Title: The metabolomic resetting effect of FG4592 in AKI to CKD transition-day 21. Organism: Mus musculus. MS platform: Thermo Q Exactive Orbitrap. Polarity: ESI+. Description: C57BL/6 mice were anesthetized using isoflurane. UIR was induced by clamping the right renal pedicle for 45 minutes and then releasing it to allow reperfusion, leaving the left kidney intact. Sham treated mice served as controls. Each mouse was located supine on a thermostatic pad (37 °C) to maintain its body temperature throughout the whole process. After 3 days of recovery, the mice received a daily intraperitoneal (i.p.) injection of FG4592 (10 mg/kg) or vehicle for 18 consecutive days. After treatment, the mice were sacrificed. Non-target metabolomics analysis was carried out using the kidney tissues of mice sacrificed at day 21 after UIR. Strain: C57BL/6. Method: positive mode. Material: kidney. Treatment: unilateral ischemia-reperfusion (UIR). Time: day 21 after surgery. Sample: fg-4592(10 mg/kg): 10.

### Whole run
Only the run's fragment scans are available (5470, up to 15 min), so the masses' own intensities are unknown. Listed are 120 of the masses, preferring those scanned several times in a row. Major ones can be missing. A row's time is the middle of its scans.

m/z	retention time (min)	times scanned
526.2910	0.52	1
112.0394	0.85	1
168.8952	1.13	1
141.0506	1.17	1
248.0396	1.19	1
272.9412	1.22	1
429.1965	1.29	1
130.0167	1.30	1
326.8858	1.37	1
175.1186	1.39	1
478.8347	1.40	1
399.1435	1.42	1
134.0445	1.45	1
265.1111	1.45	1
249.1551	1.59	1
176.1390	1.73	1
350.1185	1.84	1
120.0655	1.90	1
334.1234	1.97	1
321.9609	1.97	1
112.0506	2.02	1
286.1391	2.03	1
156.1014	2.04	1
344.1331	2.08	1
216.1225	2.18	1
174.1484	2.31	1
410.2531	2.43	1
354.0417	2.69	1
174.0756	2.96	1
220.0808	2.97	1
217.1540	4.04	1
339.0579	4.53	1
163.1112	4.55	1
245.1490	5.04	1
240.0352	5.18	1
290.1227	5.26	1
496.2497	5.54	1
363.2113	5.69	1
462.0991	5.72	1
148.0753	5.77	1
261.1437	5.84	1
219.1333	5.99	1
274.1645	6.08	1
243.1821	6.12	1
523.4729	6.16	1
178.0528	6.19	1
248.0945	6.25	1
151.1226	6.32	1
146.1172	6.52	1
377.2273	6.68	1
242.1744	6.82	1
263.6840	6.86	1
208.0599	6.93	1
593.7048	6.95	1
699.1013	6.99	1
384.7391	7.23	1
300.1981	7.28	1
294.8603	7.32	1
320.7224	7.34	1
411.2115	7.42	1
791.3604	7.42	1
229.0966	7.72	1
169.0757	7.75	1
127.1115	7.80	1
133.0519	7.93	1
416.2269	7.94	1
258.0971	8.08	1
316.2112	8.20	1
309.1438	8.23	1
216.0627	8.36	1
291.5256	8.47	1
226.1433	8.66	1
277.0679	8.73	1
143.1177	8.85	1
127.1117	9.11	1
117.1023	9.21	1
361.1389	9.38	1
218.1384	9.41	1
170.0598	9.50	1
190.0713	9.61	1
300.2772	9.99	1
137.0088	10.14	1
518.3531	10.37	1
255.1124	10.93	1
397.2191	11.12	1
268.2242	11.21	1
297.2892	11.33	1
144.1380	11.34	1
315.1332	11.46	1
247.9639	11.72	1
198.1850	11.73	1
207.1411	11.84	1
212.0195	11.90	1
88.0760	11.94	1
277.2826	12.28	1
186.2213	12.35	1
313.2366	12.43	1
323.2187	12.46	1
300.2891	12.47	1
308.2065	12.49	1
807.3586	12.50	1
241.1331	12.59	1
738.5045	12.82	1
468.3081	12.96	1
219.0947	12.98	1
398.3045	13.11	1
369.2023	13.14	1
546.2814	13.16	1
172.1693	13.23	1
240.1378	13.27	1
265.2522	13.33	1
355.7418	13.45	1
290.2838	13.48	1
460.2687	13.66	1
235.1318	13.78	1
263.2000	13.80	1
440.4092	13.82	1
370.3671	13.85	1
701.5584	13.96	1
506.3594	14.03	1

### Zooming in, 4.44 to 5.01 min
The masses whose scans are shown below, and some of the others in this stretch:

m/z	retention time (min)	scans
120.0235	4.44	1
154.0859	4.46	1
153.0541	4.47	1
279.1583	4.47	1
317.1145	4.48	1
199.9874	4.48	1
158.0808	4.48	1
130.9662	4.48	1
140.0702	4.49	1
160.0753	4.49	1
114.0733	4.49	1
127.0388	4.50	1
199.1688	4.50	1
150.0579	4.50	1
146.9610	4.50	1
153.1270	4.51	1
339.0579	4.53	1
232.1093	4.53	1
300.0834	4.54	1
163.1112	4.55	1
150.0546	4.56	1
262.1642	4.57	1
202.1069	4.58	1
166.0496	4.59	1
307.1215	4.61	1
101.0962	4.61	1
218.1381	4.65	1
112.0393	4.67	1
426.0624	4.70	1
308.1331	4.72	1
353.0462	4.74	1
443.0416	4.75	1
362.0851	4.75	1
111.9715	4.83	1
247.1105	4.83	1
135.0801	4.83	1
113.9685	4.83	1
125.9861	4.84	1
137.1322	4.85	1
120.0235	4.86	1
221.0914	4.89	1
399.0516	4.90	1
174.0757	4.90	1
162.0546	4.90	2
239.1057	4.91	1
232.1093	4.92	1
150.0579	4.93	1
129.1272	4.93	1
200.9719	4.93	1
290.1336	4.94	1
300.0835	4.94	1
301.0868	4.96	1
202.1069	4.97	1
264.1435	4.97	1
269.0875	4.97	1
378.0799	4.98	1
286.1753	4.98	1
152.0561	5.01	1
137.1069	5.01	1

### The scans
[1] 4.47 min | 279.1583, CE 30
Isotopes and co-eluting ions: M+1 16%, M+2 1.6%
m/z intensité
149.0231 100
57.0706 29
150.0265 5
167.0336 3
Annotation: Tentatively Dibutyl phthalate, CCCCOC(=O)c1ccccc1C(=O)OCCCC or a related isomer (C16H22O4, [M+H]+). (p = 0.55).
Fragment ions: 57.0706: C4H9+; 149.0231: C8H5O3+

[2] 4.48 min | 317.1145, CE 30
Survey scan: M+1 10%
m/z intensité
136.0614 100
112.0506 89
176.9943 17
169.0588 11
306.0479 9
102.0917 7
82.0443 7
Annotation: Composition C16H22KO4+; not identified further. This ion alone may not settle the call. Some main peaks are unassigned, so the spectrum may be mixed.

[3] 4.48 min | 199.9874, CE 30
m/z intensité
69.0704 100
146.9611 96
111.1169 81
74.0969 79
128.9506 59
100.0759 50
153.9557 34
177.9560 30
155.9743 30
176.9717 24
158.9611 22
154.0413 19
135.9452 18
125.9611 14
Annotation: Probably not a sample metabolite as such: iron adduct ion, FeC5H8N2O3+. (p = 0.96)

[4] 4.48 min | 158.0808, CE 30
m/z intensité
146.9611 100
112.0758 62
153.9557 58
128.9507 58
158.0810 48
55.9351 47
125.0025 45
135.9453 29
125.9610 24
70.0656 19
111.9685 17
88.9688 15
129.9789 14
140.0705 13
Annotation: Composition C7H12NO3+; not identified further. This scan alone may not settle the call. Some main peaks are unassigned, so the spectrum may be mixed. The spectrum may be mixed.

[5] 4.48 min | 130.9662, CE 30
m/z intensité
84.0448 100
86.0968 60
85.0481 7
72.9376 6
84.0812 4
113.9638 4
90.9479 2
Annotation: Formula: undetermined. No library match. The spectrum may be mixed.

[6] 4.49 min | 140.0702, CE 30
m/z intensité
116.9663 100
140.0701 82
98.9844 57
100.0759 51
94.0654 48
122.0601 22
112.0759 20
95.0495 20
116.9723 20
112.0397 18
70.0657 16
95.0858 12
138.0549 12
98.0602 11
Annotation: Composition C7H10NO2+; not identified further. (p = 0.99) The spectrum may be mixed.
Fragment ions: 70.0657: C4H8N+ (loss of C3H2O2); 94.0654: C6H8N+ (loss of CH2O2); 95.0495: C6H7O+ (loss of CH3NO); 98.0602: C5H8NO+ (loss of C2H2O); 112.0397: C5H6NO2+ (loss of C2H4); 112.0759: C6H10NO+ (loss of CO); 122.0601: C7H8NO+ (loss of H2O); 140.0701: C7H10NO2+ precursor

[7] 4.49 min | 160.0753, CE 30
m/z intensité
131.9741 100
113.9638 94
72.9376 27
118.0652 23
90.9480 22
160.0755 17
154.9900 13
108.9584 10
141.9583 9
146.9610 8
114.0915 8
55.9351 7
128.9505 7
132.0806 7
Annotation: Tentative composition C10H10NO+. The call may need more than this one scan. Some main peaks are unassigned, so the spectrum may be mixed. The spectrum may be mixed.

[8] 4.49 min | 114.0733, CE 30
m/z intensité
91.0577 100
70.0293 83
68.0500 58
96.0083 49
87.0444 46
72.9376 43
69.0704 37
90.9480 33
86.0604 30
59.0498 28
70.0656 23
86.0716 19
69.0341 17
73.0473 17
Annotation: Formula: undetermined. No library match. The spectrum may be mixed.

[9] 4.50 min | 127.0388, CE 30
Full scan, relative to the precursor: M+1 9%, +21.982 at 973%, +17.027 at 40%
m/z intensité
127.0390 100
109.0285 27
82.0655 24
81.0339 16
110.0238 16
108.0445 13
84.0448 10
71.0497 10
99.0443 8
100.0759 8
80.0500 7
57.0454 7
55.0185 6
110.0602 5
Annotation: Losses from the precursor: H2O to 109.0285, CO to 99.0443, CH2O2 to 81.0339. By mass alone: 109.0285 C6H5O2+, 99.0443 C5H7O2+, 81.0339 C5H5O+, 71.0497 C4H7O+, 57.0454 C2H5N2+, 55.0185 C3H3O+. Formula: undetermined. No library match.

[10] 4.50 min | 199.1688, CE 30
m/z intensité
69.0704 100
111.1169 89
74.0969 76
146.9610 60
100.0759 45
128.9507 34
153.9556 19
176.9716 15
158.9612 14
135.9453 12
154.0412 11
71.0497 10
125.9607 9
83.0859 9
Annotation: Composition C12H23O2+; not identified further. Some main peaks are unassigned, so the spectrum may be mixed. The spectrum may be mixed.

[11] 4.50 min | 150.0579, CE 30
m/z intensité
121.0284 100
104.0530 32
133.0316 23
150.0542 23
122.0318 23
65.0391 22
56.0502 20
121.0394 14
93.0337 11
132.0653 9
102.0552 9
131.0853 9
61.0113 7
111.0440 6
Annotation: Losses from the precursor: CH2O2 to 104.0530. By mass alone: 102.0552 C4H8NO2+, 56.0502 C3H6N+. Formula: undetermined. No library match. The spectrum may be mixed.

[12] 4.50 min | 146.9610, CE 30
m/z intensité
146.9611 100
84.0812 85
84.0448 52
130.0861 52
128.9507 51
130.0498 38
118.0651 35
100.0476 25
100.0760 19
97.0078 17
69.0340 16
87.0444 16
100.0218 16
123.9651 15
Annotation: Losses from the precursor: H2O to 128.9507. Formula: undetermined. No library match. The spectrum may be mixed.

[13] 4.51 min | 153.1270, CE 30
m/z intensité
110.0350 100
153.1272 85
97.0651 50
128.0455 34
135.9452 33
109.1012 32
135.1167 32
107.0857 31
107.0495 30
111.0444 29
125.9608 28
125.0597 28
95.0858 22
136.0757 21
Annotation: Composition C10H17O+; not identified further. The spectrum may be mixed.

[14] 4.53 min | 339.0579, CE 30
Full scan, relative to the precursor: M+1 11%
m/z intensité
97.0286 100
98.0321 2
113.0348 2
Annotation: Ion C10H16N2O9P+, likely [M+H]+ of C10H15N2O9P; structure open. (p = 0.96). Likely class: Pyrimidine nucleotides.
Possible structures for C10H15N2O9P [M+H]+ (probability): 49% COP(=O)(O)OCC1OC(n2ccc(=O)[nH]c2=O)C(O)C1O; 51% not listed
Fragment ions: 97.0286: C5H5O2+

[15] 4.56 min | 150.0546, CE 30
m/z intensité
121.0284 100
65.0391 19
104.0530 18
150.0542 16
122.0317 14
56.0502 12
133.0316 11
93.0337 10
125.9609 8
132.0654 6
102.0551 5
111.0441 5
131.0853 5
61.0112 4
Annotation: Composition C8H8NO2+; not identified further. (p = 1.00).
Fragment ions: 65.0391: C5H5+ (loss of C3H3NO2); 93.0337: C6H5O+ (loss of C2H3NO); 111.0441: C6H7O2+ (loss of C2HN); 121.0284: C7H5O2+ (loss of CH3N); 150.0542: C8H8NO2+ precursor

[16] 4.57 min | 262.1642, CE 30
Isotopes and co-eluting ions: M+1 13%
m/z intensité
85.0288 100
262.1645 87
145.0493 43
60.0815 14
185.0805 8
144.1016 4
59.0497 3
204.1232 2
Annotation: [M+H]+ of CAR 5:0;O, C12H23NO5 (rule-based lipid annotation).
Fragment ions: 60.0815: C3H10N+; 85.0288: C4H5O2+; 145.0493: C6H9O4+; 185.0805: C9H13O4+; 262.1645: C12H24NO5+ precursor

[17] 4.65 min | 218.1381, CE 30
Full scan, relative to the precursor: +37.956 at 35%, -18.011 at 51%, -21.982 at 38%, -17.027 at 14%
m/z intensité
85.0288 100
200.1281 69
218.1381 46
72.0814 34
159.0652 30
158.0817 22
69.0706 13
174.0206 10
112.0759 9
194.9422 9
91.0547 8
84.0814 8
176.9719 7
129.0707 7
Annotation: Composition C10H20NO4+; not identified further. (p = 1.00). Likely class: Fatty Acyls.
Fragment ions: 69.0706: C5H9+; 72.0814: C4H10N+; 84.0814: C5H10N+; 85.0288: C4H5O2+; 91.0547: C7H7+; 112.0759: C6H10NO+; 129.0707: C10H9+; 158.0817: C7H12NO3+ (loss of C3H8O); 159.0652: C7H11O4+ (loss of C3H9N); 200.1281: C10H18NO3+ (loss of H2O); 218.1381: C10H20NO4+ precursor

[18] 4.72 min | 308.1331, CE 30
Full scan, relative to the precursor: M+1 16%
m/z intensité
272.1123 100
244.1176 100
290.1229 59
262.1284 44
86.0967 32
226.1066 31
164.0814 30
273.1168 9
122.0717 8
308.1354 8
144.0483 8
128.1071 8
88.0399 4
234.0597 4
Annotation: Ion C12H22NO8+, likely [M+H]+ of C12H21NO8; structure open. (p = 0.95). Likely class: Carboxylic acids and derivatives.
Possible structures for C12H21NO8 [M+H]+ (probability): 14% CC(C)CC(NC(=O)C1OC(O)C(O)C(O)C1O)C(=O)O (in silico); 3% CCC(C)C(NC(=O)C1OC(O)C(O)C(O)C1O)C(=O)O (in silico); 83% not listed
Fragment ions: 86.0967: C5H12N+; 88.0399: C3H6NO2+; 128.1071: C7H14NO+; 244.1176: C11H18NO5+ (loss of CH2O2 + H2O); 262.1284: C11H20NO6+ (loss of CH2O2); 272.1123: C12H18NO6+ (loss of 2 H2O); 290.1229: C12H20NO7+ (loss of H2O); 308.1354: C12H22NO8+ precursor

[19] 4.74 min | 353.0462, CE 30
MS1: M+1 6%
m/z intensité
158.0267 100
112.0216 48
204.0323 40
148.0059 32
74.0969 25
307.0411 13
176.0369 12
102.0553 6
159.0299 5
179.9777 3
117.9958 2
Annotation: Ion C11H17N2O7S2+, likely [M+H]+ of C11H16N2O7S2; structure open. (p = 0.84). Likely class: Carboxylic acids and derivatives.
Fragment ions: 74.0969: C4H12N+; 102.0553: C4H8NO2+; 112.0216: C5H6NS+; 148.0059: C4H6NO3S+; 158.0267: C6H8NO2S+; 176.0369: C6H10NO3S+; 204.0323: C7H10NO4S+; 307.0411: C10H15N2O5S2+ (loss of CH2O2)

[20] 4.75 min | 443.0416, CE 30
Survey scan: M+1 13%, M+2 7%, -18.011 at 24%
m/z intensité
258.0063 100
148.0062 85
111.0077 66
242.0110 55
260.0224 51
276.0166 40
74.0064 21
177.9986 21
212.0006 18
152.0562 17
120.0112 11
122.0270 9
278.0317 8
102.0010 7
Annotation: By mass alone: 111.0077 C5H3O3+. Candidate ion formulas, none certain: C13H19N2O11S2+ 0.41. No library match.

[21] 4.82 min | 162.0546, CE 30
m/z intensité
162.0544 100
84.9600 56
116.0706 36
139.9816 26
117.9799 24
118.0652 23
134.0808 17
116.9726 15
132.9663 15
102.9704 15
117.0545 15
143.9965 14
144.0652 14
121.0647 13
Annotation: Tentative composition C9H8NO2+. The spectrum may be mixed.

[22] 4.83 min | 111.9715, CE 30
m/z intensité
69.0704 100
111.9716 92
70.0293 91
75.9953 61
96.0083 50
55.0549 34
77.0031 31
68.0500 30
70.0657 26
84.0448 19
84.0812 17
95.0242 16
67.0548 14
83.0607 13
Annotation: Losses from the precursor: HCl to 75.9953. Formula: undetermined. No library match. The spectrum may be mixed.

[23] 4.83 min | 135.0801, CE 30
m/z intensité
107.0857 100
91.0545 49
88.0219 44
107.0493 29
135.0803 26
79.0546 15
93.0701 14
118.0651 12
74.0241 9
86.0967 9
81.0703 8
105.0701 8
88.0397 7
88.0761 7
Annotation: Composition C9H11O+; not identified further. (p = 1.00).
Fragment ions: 79.0546: C6H7+ (loss of C3H4O); 81.0703: C6H9+ (loss of C3H2O); 91.0545: C7H7+ (loss of C2H4O); 93.0701: C7H9+ (loss of C2H2O); 105.0701: C8H9+ (loss of CH2O); 107.0493: C7H7O+ (loss of C2H4); 107.0857: C8H11+ (loss of CO); 135.0803: C9H11O+ precursor

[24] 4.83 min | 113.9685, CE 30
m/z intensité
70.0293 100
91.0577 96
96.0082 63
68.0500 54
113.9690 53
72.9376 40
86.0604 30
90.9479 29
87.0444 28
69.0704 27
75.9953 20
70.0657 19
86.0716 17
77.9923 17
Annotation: Formula: undetermined. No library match. The spectrum may be mixed.

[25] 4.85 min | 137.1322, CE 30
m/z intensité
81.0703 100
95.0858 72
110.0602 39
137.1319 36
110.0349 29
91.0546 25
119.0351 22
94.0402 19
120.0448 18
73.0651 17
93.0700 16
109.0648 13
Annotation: Composition C10H17+; not identified further. (p = 1.00).
Fragment ions: 81.0703: C6H9+ (loss of C4H8); 93.0700: C7H9+ (loss of C3H8); 95.0858: C7H11+ (loss of C3H6); 137.1319: C10H17+ precursor

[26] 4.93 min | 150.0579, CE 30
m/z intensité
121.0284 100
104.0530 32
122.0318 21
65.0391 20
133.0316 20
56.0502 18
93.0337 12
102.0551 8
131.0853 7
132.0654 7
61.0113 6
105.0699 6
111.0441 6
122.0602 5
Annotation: Losses from the precursor: CH2O2 to 104.0530. By mass alone: 102.0551 C4H8NO2+, 56.0502 C3H6N+. Formula: undetermined. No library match. The spectrum may be mixed.

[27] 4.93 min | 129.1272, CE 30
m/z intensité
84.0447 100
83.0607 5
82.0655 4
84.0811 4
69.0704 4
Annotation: Tentative composition C8H17O+. Some main peaks are unassigned, so the spectrum may be mixed. The spectrum may be mixed.

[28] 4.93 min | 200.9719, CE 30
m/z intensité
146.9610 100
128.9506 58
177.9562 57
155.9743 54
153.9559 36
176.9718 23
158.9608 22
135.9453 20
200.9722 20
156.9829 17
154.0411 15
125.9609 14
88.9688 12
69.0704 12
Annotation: Likely inorganic or metal-containing ion. (p = 0.80)

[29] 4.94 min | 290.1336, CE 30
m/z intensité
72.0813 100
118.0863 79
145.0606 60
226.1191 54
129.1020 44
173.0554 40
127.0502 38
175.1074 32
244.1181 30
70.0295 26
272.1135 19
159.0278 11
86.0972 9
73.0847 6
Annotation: Ion C11H20N3O6+, likely [M+H]+ of C11H19N3O6; structure open. (p = 0.97).
Possible structures for C11H19N3O6 [M+H]+ (probability): 14% Asp-Gly-Val, CC(C)C(NC(=O)CNC(=O)C(N)CC(=O)O)C(=O)O; 4% CC(C)C(NC(=O)CNC(=O)CC(N)C(=O)O)C(=O)O (in silico); 82% not listed
Fragment ions: 70.0295: C3H4NO+; 72.0813: C4H10N+; 86.0972: C5H12N+; 118.0863: C5H12NO2+; 127.0502: C5H7N2O2+; 129.1020: C6H13N2O+; 145.0606: C5H9N2O3+; 159.0278: C4H5N3O4+•; 173.0554: C6H9N2O4+; 175.1074: C7H15N2O3+; 226.1191: C10H16N3O3+ (loss of CH2O2 + H2O)

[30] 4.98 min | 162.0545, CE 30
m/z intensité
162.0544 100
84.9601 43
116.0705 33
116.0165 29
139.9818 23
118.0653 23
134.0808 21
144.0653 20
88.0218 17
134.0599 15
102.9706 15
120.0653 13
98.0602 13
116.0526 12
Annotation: Losses from the precursor: CO to 134.0599, CO2 to 118.0653. By mass alone: 118.0653 C8H8N+, 98.0602 C5H8NO+. Formula: undetermined. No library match. The spectrum may be mixed.

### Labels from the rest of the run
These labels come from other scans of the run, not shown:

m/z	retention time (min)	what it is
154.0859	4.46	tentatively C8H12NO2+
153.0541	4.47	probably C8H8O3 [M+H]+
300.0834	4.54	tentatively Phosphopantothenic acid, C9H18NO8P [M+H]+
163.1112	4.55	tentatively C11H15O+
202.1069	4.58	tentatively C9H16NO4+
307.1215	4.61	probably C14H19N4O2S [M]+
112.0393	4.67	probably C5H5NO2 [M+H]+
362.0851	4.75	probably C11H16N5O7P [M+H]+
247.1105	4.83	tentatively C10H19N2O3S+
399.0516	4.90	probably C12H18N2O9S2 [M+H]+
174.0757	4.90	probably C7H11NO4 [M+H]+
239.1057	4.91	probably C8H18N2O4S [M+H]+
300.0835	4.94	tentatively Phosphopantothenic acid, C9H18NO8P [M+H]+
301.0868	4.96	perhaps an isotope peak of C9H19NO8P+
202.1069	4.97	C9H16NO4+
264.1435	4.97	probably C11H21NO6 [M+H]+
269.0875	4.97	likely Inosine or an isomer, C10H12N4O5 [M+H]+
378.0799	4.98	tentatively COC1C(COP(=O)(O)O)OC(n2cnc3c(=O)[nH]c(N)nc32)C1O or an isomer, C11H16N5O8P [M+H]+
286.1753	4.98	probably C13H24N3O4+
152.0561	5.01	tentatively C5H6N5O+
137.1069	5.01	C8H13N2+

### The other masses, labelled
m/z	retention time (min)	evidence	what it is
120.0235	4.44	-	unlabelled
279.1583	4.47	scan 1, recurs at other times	tentatively Dibutyl phthalate or an isomer, C16H22O4 [M+H]+, usually a lab contaminant (perhaps background, or a peak's tail)
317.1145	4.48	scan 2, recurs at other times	probably C16H22KO4+ (the spectrum may be mixed) (perhaps background, or a peak's tail)
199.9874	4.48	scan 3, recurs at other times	probably an iron adduct ion (perhaps background, or a peak's tail)
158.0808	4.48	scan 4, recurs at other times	probably C7H12NO3+ (the spectrum may be mixed) (perhaps background, or a peak's tail)
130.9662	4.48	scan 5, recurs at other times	unlabelled (perhaps background, or a peak's tail)
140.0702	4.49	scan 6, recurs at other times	C7H10NO2+ (the spectrum may be mixed) (perhaps background, or a peak's tail)
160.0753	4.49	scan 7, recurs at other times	tentatively C10H10NO+ (the spectrum may be mixed) (perhaps background, or a peak's tail)
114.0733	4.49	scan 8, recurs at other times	unlabelled (perhaps background, or a peak's tail)
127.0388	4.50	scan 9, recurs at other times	unlabelled (perhaps background, or a peak's tail)
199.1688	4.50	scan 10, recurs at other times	probably C12H23O2+ (the spectrum may be mixed) (perhaps background, or a peak's tail)
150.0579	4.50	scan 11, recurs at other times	unlabelled (perhaps background, or a peak's tail)
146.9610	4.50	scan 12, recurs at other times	unlabelled (perhaps background, or a peak's tail)
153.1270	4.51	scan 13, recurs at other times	probably C10H17O+ (the spectrum may be mixed) (perhaps background, or a peak's tail)
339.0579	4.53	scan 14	probably C10H15N2O9P [M+H]+
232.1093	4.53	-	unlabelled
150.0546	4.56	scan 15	C8H8NO2+
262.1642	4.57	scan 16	CAR 5:0;O, C12H23NO5 [M+H]+
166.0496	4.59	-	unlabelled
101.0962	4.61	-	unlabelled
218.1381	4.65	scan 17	C10H20NO4+
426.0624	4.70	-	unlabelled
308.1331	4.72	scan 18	probably C12H21NO8 [M+H]+
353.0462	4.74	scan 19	probably C11H16N2O7S2 [M+H]+
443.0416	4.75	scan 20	unlabelled
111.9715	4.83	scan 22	unlabelled
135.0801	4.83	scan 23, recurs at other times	C9H11O+ (perhaps background, or a peak's tail)
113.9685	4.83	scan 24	unlabelled
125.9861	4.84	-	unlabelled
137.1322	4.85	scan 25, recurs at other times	C10H17+ (perhaps background, or a peak's tail)
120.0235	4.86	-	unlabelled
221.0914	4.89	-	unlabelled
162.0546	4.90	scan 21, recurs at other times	tentatively C9H8NO2+ (the spectrum may be mixed) (perhaps background, or a peak's tail)
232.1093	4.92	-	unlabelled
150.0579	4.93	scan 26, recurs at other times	unlabelled (perhaps background, or a peak's tail)
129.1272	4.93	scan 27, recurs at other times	tentatively C8H17O+ (the spectrum may be mixed) (perhaps background, or a peak's tail)
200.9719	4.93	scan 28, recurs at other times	probably an inorganic or metal-containing ion (perhaps background, or a peak's tail)
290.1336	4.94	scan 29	probably C11H19N3O6 [M+H]+